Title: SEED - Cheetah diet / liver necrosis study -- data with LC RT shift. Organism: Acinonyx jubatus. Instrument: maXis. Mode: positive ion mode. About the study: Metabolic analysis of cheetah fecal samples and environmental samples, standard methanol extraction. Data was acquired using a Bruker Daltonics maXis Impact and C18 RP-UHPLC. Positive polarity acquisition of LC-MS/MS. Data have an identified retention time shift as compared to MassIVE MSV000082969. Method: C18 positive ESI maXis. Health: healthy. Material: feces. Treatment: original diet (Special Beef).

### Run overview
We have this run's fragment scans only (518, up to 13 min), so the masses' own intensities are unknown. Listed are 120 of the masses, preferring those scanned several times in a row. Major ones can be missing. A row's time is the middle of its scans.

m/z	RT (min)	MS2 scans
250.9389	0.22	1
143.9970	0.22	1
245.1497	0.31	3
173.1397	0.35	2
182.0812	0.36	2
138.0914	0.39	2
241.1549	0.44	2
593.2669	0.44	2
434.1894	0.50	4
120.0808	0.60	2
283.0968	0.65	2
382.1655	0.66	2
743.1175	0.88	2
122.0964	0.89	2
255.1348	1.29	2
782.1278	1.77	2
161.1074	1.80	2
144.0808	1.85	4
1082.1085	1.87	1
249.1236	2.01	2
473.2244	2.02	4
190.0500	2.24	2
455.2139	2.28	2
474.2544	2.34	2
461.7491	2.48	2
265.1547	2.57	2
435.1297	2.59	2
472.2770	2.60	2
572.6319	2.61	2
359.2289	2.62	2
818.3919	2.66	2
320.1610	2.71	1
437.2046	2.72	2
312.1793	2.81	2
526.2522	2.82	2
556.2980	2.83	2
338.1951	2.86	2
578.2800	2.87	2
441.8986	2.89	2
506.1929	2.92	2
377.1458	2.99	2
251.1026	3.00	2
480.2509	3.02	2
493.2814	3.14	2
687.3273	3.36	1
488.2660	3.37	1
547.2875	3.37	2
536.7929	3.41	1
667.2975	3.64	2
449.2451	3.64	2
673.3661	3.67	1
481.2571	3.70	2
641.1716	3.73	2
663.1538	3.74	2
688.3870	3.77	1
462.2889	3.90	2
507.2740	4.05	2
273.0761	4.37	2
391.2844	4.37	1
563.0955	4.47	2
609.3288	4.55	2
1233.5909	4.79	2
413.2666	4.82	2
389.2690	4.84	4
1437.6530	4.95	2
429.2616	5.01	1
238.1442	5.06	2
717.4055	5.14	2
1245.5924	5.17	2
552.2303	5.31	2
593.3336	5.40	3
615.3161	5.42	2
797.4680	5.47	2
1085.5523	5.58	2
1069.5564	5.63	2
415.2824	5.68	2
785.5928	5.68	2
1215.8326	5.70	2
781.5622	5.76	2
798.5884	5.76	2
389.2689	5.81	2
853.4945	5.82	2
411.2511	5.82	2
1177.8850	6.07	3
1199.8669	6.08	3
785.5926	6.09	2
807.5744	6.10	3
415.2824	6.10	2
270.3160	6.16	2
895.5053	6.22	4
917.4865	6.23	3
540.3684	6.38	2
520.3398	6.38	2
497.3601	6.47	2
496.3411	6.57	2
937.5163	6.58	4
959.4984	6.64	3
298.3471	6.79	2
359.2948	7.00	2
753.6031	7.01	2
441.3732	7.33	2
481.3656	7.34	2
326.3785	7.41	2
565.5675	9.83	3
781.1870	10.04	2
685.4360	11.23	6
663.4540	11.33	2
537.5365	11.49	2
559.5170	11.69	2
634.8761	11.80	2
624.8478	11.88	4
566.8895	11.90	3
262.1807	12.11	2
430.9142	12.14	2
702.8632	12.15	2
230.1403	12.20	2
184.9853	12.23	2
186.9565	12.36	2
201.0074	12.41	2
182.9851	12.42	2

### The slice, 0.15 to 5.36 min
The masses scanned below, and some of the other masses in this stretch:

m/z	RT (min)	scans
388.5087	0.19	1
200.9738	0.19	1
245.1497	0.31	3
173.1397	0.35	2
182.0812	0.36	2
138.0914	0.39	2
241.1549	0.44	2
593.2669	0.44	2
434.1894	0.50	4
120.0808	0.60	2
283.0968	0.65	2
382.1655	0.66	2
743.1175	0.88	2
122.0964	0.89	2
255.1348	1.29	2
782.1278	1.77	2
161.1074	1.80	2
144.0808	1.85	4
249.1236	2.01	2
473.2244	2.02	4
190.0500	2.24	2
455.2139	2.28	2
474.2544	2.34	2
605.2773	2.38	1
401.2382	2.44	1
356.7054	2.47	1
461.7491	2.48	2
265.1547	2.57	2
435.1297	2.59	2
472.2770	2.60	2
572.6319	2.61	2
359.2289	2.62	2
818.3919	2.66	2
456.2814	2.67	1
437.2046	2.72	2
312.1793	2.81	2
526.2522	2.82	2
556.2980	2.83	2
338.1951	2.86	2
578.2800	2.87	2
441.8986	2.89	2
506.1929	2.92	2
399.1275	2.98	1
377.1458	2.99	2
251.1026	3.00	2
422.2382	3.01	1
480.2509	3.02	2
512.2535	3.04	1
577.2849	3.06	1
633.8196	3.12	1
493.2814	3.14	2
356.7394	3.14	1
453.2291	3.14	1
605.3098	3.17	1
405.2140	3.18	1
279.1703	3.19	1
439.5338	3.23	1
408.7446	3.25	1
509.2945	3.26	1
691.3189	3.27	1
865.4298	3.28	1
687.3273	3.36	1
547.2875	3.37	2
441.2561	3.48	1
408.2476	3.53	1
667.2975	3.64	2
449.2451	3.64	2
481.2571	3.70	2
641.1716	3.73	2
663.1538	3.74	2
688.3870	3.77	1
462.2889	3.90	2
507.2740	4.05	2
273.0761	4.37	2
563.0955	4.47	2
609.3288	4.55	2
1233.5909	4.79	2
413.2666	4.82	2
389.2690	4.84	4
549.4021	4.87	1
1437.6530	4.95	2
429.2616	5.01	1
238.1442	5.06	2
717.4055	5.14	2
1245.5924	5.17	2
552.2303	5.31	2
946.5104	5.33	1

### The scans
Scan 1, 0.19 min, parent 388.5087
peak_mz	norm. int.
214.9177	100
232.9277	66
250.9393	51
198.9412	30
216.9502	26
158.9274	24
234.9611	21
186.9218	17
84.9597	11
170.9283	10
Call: Likely inorganic or metal-containing ion.

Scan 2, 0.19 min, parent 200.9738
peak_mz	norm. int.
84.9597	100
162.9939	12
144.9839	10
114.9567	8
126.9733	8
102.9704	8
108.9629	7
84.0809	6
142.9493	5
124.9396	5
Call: Likely inorganic or metal-containing ion.

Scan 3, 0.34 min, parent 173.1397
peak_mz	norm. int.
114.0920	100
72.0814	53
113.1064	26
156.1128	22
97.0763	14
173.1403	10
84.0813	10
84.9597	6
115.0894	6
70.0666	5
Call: Likely Acetylagmatine, CC(=O)NCCCCNC(=N)N (C7H16N4O, [M+H]+).
Structure candidates for C7H16N4O [M+H]+, most likely first:
  Acetylagmatine, CC(=O)NCCCCNC(=N)N: 0.78
  something else: 0.22
Peak assignments:
  72.0814 = C4H10N+ (loss of C3H7N3O)
  84.0813 = C5H10N+ (loss of C2H7N3O)
  97.0763 = C5H9N2+ (loss of C2H8N2O)
  114.0920 = C6H12NO+ from *CCCCNC(C)=O
  156.1128 = C7H14N3O+ (loss of NH3)
  173.1403 = precursor

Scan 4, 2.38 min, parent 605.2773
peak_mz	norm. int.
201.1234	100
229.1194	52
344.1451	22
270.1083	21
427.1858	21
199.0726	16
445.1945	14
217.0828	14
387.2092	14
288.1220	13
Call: Formula: undetermined. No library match.

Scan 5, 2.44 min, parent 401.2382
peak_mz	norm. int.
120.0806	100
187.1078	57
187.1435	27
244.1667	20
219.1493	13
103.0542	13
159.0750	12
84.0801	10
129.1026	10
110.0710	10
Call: Likely formula C18H32N4O6 ([M+H]+, ion C18H33N4O6+). A better scan would help confirm this.
Peak assignments:
  84.0801 = C5H10N+
  103.0542 = C8H7+
  110.0710 = C5H8N3+
  120.0806 = C8H10N+
  129.1026 = C6H13N2O+
  187.1078 = C8H15N2O3+
  187.1435 = C9H19N2O2+
  219.1493 = C13H19N2O+ (loss of C5H14N2O5)
  244.1667 = C11H22N3O3+ (loss of C7H11NO3)

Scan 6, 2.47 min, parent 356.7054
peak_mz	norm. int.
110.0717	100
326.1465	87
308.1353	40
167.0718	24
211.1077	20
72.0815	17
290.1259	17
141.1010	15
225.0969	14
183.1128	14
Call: Small ions: 110.0717 C5H8N3+. Possible markers: 110.0717 (histidine immonium). Formula: undetermined. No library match.

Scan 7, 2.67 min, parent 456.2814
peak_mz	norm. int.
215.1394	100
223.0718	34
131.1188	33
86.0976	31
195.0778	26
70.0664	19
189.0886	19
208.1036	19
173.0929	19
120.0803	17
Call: Ion formula probably C21H38N5O6+.
Peak assignments:
  120.0803 = C8H10N+
  131.1188 = C6H15N2O+
  173.0929 = C7H13N2O3+
  208.1036 = C5H14N5O4+
  215.1394 = C10H19N2O3+
  223.0718 = C10H11N2O4+

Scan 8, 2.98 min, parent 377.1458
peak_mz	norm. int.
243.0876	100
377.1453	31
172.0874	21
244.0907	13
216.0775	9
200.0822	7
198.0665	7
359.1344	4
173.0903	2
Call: Neutral formula C17H20N4O6 ([M+H]+); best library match Riboflavin, SMILES Cc1cc2nc3c(=O)[nH]c(=O)nc-3n(CC(O)C(O)C(O)CO)c2cc1C.
Peak assignments:
  172.0874 = C10H10N3+
  198.0665 = C11H8N3O+ (loss of C6H13NO5)
  200.0822 = C11H10N3O+ (loss of C6H11NO5)
  243.0876 = C12H11N4O2+ from *n1c2nc(=O)[nH]c(=O)c-2nc2cc(C)c(C)cc21
  359.1344 = C17H19N4O5+ (loss of H2O)
  377.1453 = precursor

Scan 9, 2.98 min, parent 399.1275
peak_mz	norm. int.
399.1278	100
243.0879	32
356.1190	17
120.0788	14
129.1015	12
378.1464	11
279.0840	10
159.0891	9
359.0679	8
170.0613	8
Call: Elutes with scan 8, and the two masses fit one molecule, C17H20N4O6, as [M+H]+ there and [M+Na]+ here. [M+Na]+ of C17H20N4O6; best candidate, uncertain: Riboflavin, Cc1cc2nc3c(=O)[nH]c(=O)nc-3n(CC(O)C(O)C(O)CO)c2cc1C.
Structure candidates for C17H20N4O6 [M+Na]+, most likely first:
  Riboflavin, Cc1cc2nc3c(=O)[nH]c(=O)nc-3n(CC(O)C(O)C(O)CO)c2cc1C: 0.58
  something else: 0.42
Peak assignments:
  120.0788 = C6H11NNa+
  129.1015 = C6H13N2O+
  159.0891 = C8H12N2Na+
  243.0879 = C12H11N4O2+ (loss of C5H9NaO4)
  279.0840 = C12H16NaO6+ (loss of C5H4N4)
  399.1278 = precursor

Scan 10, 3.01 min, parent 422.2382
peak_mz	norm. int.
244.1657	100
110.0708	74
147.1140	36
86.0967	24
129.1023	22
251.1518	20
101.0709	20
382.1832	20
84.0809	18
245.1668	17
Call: Small ions: 129.1023 C6H13N2O+, 110.0708 C5H8N3+, 101.0709 C4H9N2O+, 86.0967 C5H12N+, 84.0809 C5H10N+. Possible markers: 110.0708 (histidine immonium), 86.0967 (leucine or isoleucine immonium), 84.0809 (lysine or pipecolate immonium). Formula: undetermined. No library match.

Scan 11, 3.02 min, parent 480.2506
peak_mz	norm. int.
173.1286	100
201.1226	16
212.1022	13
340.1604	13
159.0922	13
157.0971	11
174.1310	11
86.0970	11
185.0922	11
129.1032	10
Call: Small ions: 173.1286 C8H17N2O2+, 159.0922 C10H11N2+, 157.0971 C7H13N2O2+, 86.0970 C5H12N+. Formula: undetermined. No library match.

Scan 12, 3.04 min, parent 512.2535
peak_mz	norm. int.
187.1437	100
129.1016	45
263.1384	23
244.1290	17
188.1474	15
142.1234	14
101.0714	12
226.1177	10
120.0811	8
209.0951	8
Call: Small ions: 120.0811 C8H10N+, 101.0714 C4H9N2O+. Formula: undetermined. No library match.

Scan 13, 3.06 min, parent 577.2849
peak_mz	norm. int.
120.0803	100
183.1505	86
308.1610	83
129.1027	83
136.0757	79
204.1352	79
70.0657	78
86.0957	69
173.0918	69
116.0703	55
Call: Small ions: 173.0918 C7H13N2O3+, 136.0757 C8H10NO+, 129.1027 C6H13N2O+, 120.0803 C8H10N+, 116.0703 C5H10NO2+, 70.0657 C4H8N+. Possible markers: 136.0757 (tyrosine immonium), 120.0803 (phenylalanine immonium), 70.0657 (proline immonium). Formula: undetermined. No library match.

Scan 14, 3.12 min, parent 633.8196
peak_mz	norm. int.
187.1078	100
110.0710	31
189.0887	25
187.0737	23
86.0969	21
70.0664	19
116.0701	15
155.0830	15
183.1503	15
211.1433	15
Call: Small ions: 110.0710 C5H8N3+, 86.0969 C5H12N+. Possible markers: 110.0710 (histidine immonium), 86.0969 (leucine or isoleucine immonium). Formula: undetermined. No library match.

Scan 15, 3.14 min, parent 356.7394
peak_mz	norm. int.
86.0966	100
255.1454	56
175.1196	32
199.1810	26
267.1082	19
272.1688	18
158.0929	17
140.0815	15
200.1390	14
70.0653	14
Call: Small ions: 140.0815 C6H10N3O+, 86.0966 C5H12N+, 70.0653 C4H8N+. Possible markers: 86.0966 (leucine or isoleucine immonium). Formula: undetermined. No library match.

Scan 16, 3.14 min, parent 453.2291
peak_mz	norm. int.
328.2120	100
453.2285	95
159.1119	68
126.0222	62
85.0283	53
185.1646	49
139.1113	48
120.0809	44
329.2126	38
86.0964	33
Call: Likely formula C19H36N2O8S ([M+H]+, ion C19H37N2O8S+).
Structure candidates for C19H36N2O8S [M+H]+, most likely first:
  C[N+](C)(C)CC(CC(=O)[O-])OC(=O)CCCCCCCCC(=O)NCCS(=O)(=O)O (in silico): 0.21
  something else: 0.79
Peak assignments:
  85.0283 = C4H5O2+
  86.0964 = C5H12N+
  120.0809 = C8H10N+
  126.0222 = C2H8NO3S+
  139.1113 = C9H15O+
  185.1646 = C10H21N2O+
  328.2120 = C17H30NO5+ (loss of C2H7NO3S)
  453.2285 = precursor

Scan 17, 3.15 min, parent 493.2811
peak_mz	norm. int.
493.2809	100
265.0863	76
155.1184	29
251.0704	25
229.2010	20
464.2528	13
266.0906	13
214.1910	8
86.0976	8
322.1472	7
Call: Tentatively O=C1C2c3cc(ccc3OC2c2ccc(O)cc2)C2CC(O)=NCCCN1CCCCNCCCN2 or a related isomer (C28H36N4O4, [M+H]+).
Structure candidates for C28H36N4O4 [M+H]+, most likely first:
  O=C1C2c3cc(ccc3OC2c2ccc(O)cc2)C2CC(O)=NCCCN1CCCCNCCCN2: 0.35
  O=C1CC2NCCCNCCCCN(CCCN1)C(=O)C=Cc1ccc(O)c(c1)Oc1ccc2cc1: 0.12
  O=C1CC2NCCCNCCCCN(CCCN1)C(=O)C1c3c(cccc32)OC1c1ccc(O)cc1: 0.11
  O=C1CC2NCCCCNCCCN(CCCN1)C(=O)C1c3cc2ccc3OC1c1ccc(O)cc1: 0.06
  something else: 0.36
Peak assignments:
  155.1184 = C8H15N2O+
  214.1910 = C11H24N3O+
  251.0704 = C16H11O3+
  265.0863 = C17H13O3+
  493.2809 = precursor

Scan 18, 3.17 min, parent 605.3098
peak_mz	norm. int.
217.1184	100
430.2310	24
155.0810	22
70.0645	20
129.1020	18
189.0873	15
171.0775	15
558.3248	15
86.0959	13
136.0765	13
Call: Small ions: 129.1020 C6H13N2O+. Formula: undetermined. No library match.

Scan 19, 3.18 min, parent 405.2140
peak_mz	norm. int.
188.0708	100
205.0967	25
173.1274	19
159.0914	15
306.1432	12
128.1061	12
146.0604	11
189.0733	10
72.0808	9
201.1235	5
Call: Likely CC(C)C(N)C(=O)NC(C(=O)NC(Cc1c[nH]c2ccccc12)C(=O)O)C(C)O or a close isomer (C20H28N4O5, [M+H]+). Class: Polypeptides.
Peak assignments:
  72.0808 = C4H10N+
  146.0604 = C9H8NO+
  159.0914 = C10H11N2+
  188.0708 = C11H10NO2+
  201.1235 = C9H17N2O3+
  205.0967 = C11H13N2O2+

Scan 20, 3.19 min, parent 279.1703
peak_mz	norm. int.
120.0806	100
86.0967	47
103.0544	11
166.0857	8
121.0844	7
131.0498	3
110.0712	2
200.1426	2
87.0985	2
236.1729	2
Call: Tentatively H-Phe-Leu-OH, CC(C)CC(NC(=O)C(N)Cc1ccccc1)C(=O)O or a related isomer (C15H22N2O3, [M+H]+).
Peak assignments:
  86.0967 = C5H12N+ (loss of C10H11NO3)
  103.0544 = C8H7+ (loss of C7H16N2O3)
  120.0806 = C8H10N+ (loss of C7H13NO3)
  166.0857 = C9H12NO2+ (loss of C6H11NO)

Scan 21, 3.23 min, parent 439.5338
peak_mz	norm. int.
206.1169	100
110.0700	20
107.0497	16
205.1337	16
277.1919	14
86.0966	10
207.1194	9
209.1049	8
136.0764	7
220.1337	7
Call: Small ions: 107.0497 C7H7O+, 86.0966 C5H12N+. Formula: undetermined. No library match.

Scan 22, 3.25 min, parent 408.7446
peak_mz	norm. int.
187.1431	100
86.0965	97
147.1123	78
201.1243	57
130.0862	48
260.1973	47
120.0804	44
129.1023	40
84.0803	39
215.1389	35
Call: Small ions: 130.0862 C6H12NO2+, 129.1023 C6H13N2O+, 120.0804 C8H10N+, 86.0965 C5H12N+, 84.0803 C5H10N+. Possible markers: 120.0804 (phenylalanine immonium), 84.0803 (lysine or pipecolate immonium). Formula: undetermined. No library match.

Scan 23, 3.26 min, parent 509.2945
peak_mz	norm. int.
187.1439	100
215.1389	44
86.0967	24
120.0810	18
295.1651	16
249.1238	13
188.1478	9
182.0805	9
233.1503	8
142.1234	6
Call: Likely formula C25H40N4O7 ([M+H]+, ion C25H41N4O7+).
Peak assignments:
  86.0967 = C5H12N+
  120.0810 = C8H10N+
  142.1234 = C8H16NO+
  182.0805 = C9H12NO3+
  187.1439 = C9H19N2O2+
  215.1389 = C10H19N2O3+
  233.1503 = C10H21N2O4+
  249.1238 = C13H17N2O3+
  295.1651 = C15H23N2O4+

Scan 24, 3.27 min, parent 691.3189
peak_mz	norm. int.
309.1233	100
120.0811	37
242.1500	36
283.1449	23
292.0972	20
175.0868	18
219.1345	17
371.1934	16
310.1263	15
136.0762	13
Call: Ion formula probably C33H47N4O12+. A better scan would help confirm this.
Peak assignments:
  120.0811 = C8H10N+
  136.0762 = C8H10NO+
  175.0868 = C10H11N2O+
  219.1345 = C9H19N2O4+
  242.1500 = C11H20N3O3+
  283.1449 = C17H19N2O2+
  292.0972 = C18H14NO3+
  309.1233 = C18H17N2O3+
  371.1934 = C16H27N4O6+

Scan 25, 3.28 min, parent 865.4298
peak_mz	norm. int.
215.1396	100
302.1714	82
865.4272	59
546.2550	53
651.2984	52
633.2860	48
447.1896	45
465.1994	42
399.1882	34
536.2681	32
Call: Ion formula probably C39H61N8O14+.
Peak assignments:
  215.1396 = C10H19N2O3+
  302.1714 = C13H24N3O5+
  447.1896 = C22H23N8O3+
  651.2984 = C29H43N6O11+
  865.4272 = precursor

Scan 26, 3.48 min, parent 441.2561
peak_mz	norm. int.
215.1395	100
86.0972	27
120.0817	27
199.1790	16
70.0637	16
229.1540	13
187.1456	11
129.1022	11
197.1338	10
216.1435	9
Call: Small ions: 129.1022 C6H13N2O+. Formula: undetermined. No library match.

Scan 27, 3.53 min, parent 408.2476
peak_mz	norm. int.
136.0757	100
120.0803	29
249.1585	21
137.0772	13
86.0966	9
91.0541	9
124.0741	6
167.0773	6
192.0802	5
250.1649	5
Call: Likely formula C21H33N3O5 ([M+H]+, ion C21H34N3O5+).
Structure candidates for C21H33N3O5 [M+H]+, most likely first:
  Tyr-Leu-Leu, CC(C)CC(NC(=O)C(CC(C)C)NC(=O)C(N)Cc1ccc(O)cc1)C(=O)O: 0.17
  Neurotensin 11-13, CCC(C)C(NC(=O)C(N)Cc1ccc(O)cc1)C(=O)NC(CC(C)C)C(=O)O: 0.05
  Tyr-Leu-Ile, CCC(C)C(NC(=O)C(CC(C)C)NC(=O)C(N)Cc1ccc(O)cc1)C(=O)O: 0.04
  something else: 0.74
Peak assignments:
  86.0966 = C5H12N+
  91.0541 = C7H7+
  120.0803 = C8H10N+
  136.0757 = C8H10NO+
  192.0802 = C14H10N+

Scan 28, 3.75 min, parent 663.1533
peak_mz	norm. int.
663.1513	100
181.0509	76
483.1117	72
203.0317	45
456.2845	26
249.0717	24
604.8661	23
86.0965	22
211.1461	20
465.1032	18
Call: Small ions: 86.0965 C5H12N+. Possible markers: 86.0965 (leucine or isoleucine immonium). Formula: undetermined. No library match.

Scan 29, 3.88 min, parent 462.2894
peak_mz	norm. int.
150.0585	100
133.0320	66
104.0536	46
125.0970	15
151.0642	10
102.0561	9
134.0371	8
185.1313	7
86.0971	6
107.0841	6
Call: Ion formula probably C23H44NO6S+.
Peak assignments:
  86.0971 = C5H12N+
  104.0536 = C4H10NS+
  125.0970 = C8H13O+
  133.0320 = C5H9O2S+
  150.0585 = C5H12NO2S+

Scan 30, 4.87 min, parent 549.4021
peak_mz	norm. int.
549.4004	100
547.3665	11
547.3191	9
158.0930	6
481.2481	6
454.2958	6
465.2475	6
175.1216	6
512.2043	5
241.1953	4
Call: Ion formula probably C30H53N4O5+. A better scan would help confirm this.

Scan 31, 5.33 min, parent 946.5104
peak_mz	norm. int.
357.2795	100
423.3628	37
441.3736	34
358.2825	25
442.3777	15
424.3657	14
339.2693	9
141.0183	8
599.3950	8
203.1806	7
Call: Small ions: 141.0183 C6H5O4+. Formula: undetermined. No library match.

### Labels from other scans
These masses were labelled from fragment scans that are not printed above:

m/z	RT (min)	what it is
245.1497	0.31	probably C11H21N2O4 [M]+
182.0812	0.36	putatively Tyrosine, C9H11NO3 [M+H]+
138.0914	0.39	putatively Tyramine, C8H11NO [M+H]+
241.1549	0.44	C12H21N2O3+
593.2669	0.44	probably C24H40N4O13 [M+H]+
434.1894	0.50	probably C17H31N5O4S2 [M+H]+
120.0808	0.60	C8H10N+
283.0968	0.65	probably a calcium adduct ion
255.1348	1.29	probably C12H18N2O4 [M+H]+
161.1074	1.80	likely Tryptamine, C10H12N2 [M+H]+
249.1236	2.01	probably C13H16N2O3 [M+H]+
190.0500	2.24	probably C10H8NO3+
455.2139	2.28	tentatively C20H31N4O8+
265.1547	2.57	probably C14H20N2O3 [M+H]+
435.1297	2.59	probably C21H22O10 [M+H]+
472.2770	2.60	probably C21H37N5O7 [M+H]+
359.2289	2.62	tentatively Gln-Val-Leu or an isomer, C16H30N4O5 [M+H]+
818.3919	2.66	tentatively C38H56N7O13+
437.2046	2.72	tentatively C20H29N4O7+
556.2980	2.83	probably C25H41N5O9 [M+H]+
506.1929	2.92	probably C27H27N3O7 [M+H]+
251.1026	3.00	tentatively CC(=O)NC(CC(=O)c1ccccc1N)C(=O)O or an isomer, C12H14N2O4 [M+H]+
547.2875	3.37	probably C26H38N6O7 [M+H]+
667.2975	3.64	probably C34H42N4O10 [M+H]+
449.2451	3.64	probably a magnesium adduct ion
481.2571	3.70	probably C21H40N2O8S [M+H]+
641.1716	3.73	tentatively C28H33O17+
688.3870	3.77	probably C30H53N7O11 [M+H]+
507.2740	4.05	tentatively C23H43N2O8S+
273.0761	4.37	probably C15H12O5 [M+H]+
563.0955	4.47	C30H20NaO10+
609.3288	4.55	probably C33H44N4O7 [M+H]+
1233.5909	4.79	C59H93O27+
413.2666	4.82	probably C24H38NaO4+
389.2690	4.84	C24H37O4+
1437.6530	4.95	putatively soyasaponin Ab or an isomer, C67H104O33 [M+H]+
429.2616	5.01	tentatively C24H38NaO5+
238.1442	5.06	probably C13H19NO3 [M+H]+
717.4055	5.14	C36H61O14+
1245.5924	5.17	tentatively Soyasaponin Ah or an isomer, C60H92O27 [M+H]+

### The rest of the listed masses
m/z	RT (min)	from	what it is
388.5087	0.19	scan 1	probably an inorganic or metal-containing ion
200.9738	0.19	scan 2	probably an inorganic or metal-containing ion
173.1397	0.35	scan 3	likely Acetylagmatine, C7H16N4O [M+H]+
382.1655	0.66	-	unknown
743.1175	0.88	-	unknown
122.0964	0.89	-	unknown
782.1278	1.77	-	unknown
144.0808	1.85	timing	probably [M+H-NH3]+ of the molecule that gives 161.1074 (likely Tryptamine)
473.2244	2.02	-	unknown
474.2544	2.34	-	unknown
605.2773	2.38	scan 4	unknown
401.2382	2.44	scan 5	probably C18H32N4O6 [M+H]+
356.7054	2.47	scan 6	unknown
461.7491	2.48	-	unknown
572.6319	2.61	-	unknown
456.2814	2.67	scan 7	tentatively C21H38N5O6+
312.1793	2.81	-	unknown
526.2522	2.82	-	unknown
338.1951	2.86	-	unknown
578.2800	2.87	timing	probably [M+Na]+ of the molecule that gives 556.2980 (C25H41N5O9)
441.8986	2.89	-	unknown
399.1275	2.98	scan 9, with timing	probably [M+Na]+ of the molecule that gives 377.1458 (putatively Riboflavin)
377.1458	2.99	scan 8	putatively Riboflavin, C17H20N4O6 [M+H]+
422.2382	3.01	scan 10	unknown
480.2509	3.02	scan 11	unknown
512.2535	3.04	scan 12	unknown
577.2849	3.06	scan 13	unknown
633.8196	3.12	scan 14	unknown
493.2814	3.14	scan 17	tentatively O=C1C2c3cc(ccc3OC2c2ccc(O)cc2)C2CC(O)=NCCCN1CCCCNCCCN2 or an isomer, C28H36N4O4 [M+H]+
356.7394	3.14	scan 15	unknown
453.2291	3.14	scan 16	probably C19H36N2O8S [M+H]+
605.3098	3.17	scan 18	unknown
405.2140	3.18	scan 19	likely CC(C)C(N)C(=O)NC(C(=O)NC(Cc1c[nH]c2ccccc12)C(=O)O)C(C)O or an isomer, C20H28N4O5 [M+H]+
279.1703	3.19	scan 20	tentatively H-Phe-Leu-OH or an isomer, C15H22N2O3 [M+H]+
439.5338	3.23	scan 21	unknown
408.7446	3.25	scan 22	unknown
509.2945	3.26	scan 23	probably C25H40N4O7 [M+H]+
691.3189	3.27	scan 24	tentatively C33H47N4O12+
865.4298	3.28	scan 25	tentatively C39H61N8O14+
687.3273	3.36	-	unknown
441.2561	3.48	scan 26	unknown
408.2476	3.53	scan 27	probably C21H33N3O5 [M+H]+
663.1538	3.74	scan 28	unknown
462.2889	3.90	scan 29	tentatively C23H44NO6S+
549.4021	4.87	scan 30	tentatively C30H53N4O5+
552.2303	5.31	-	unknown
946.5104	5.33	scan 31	unknown

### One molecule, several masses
- At 1.80 min, 2 masses probably come from one molecule, likely Tryptamine (C10H12N2): 161.1074 [M+H]+ and 144.0808 [M+H-NH3]+.
- At 2.83 min, 2 masses probably come from one molecule, C25H41N5O9: 556.2980 [M+H]+ and 578.2800 [M+Na]+.
- At 2.99 min, 2 masses probably come from one molecule, putatively Riboflavin (C17H20N4O6): 377.1458 [M+H]+ and 399.1275 [M+Na]+.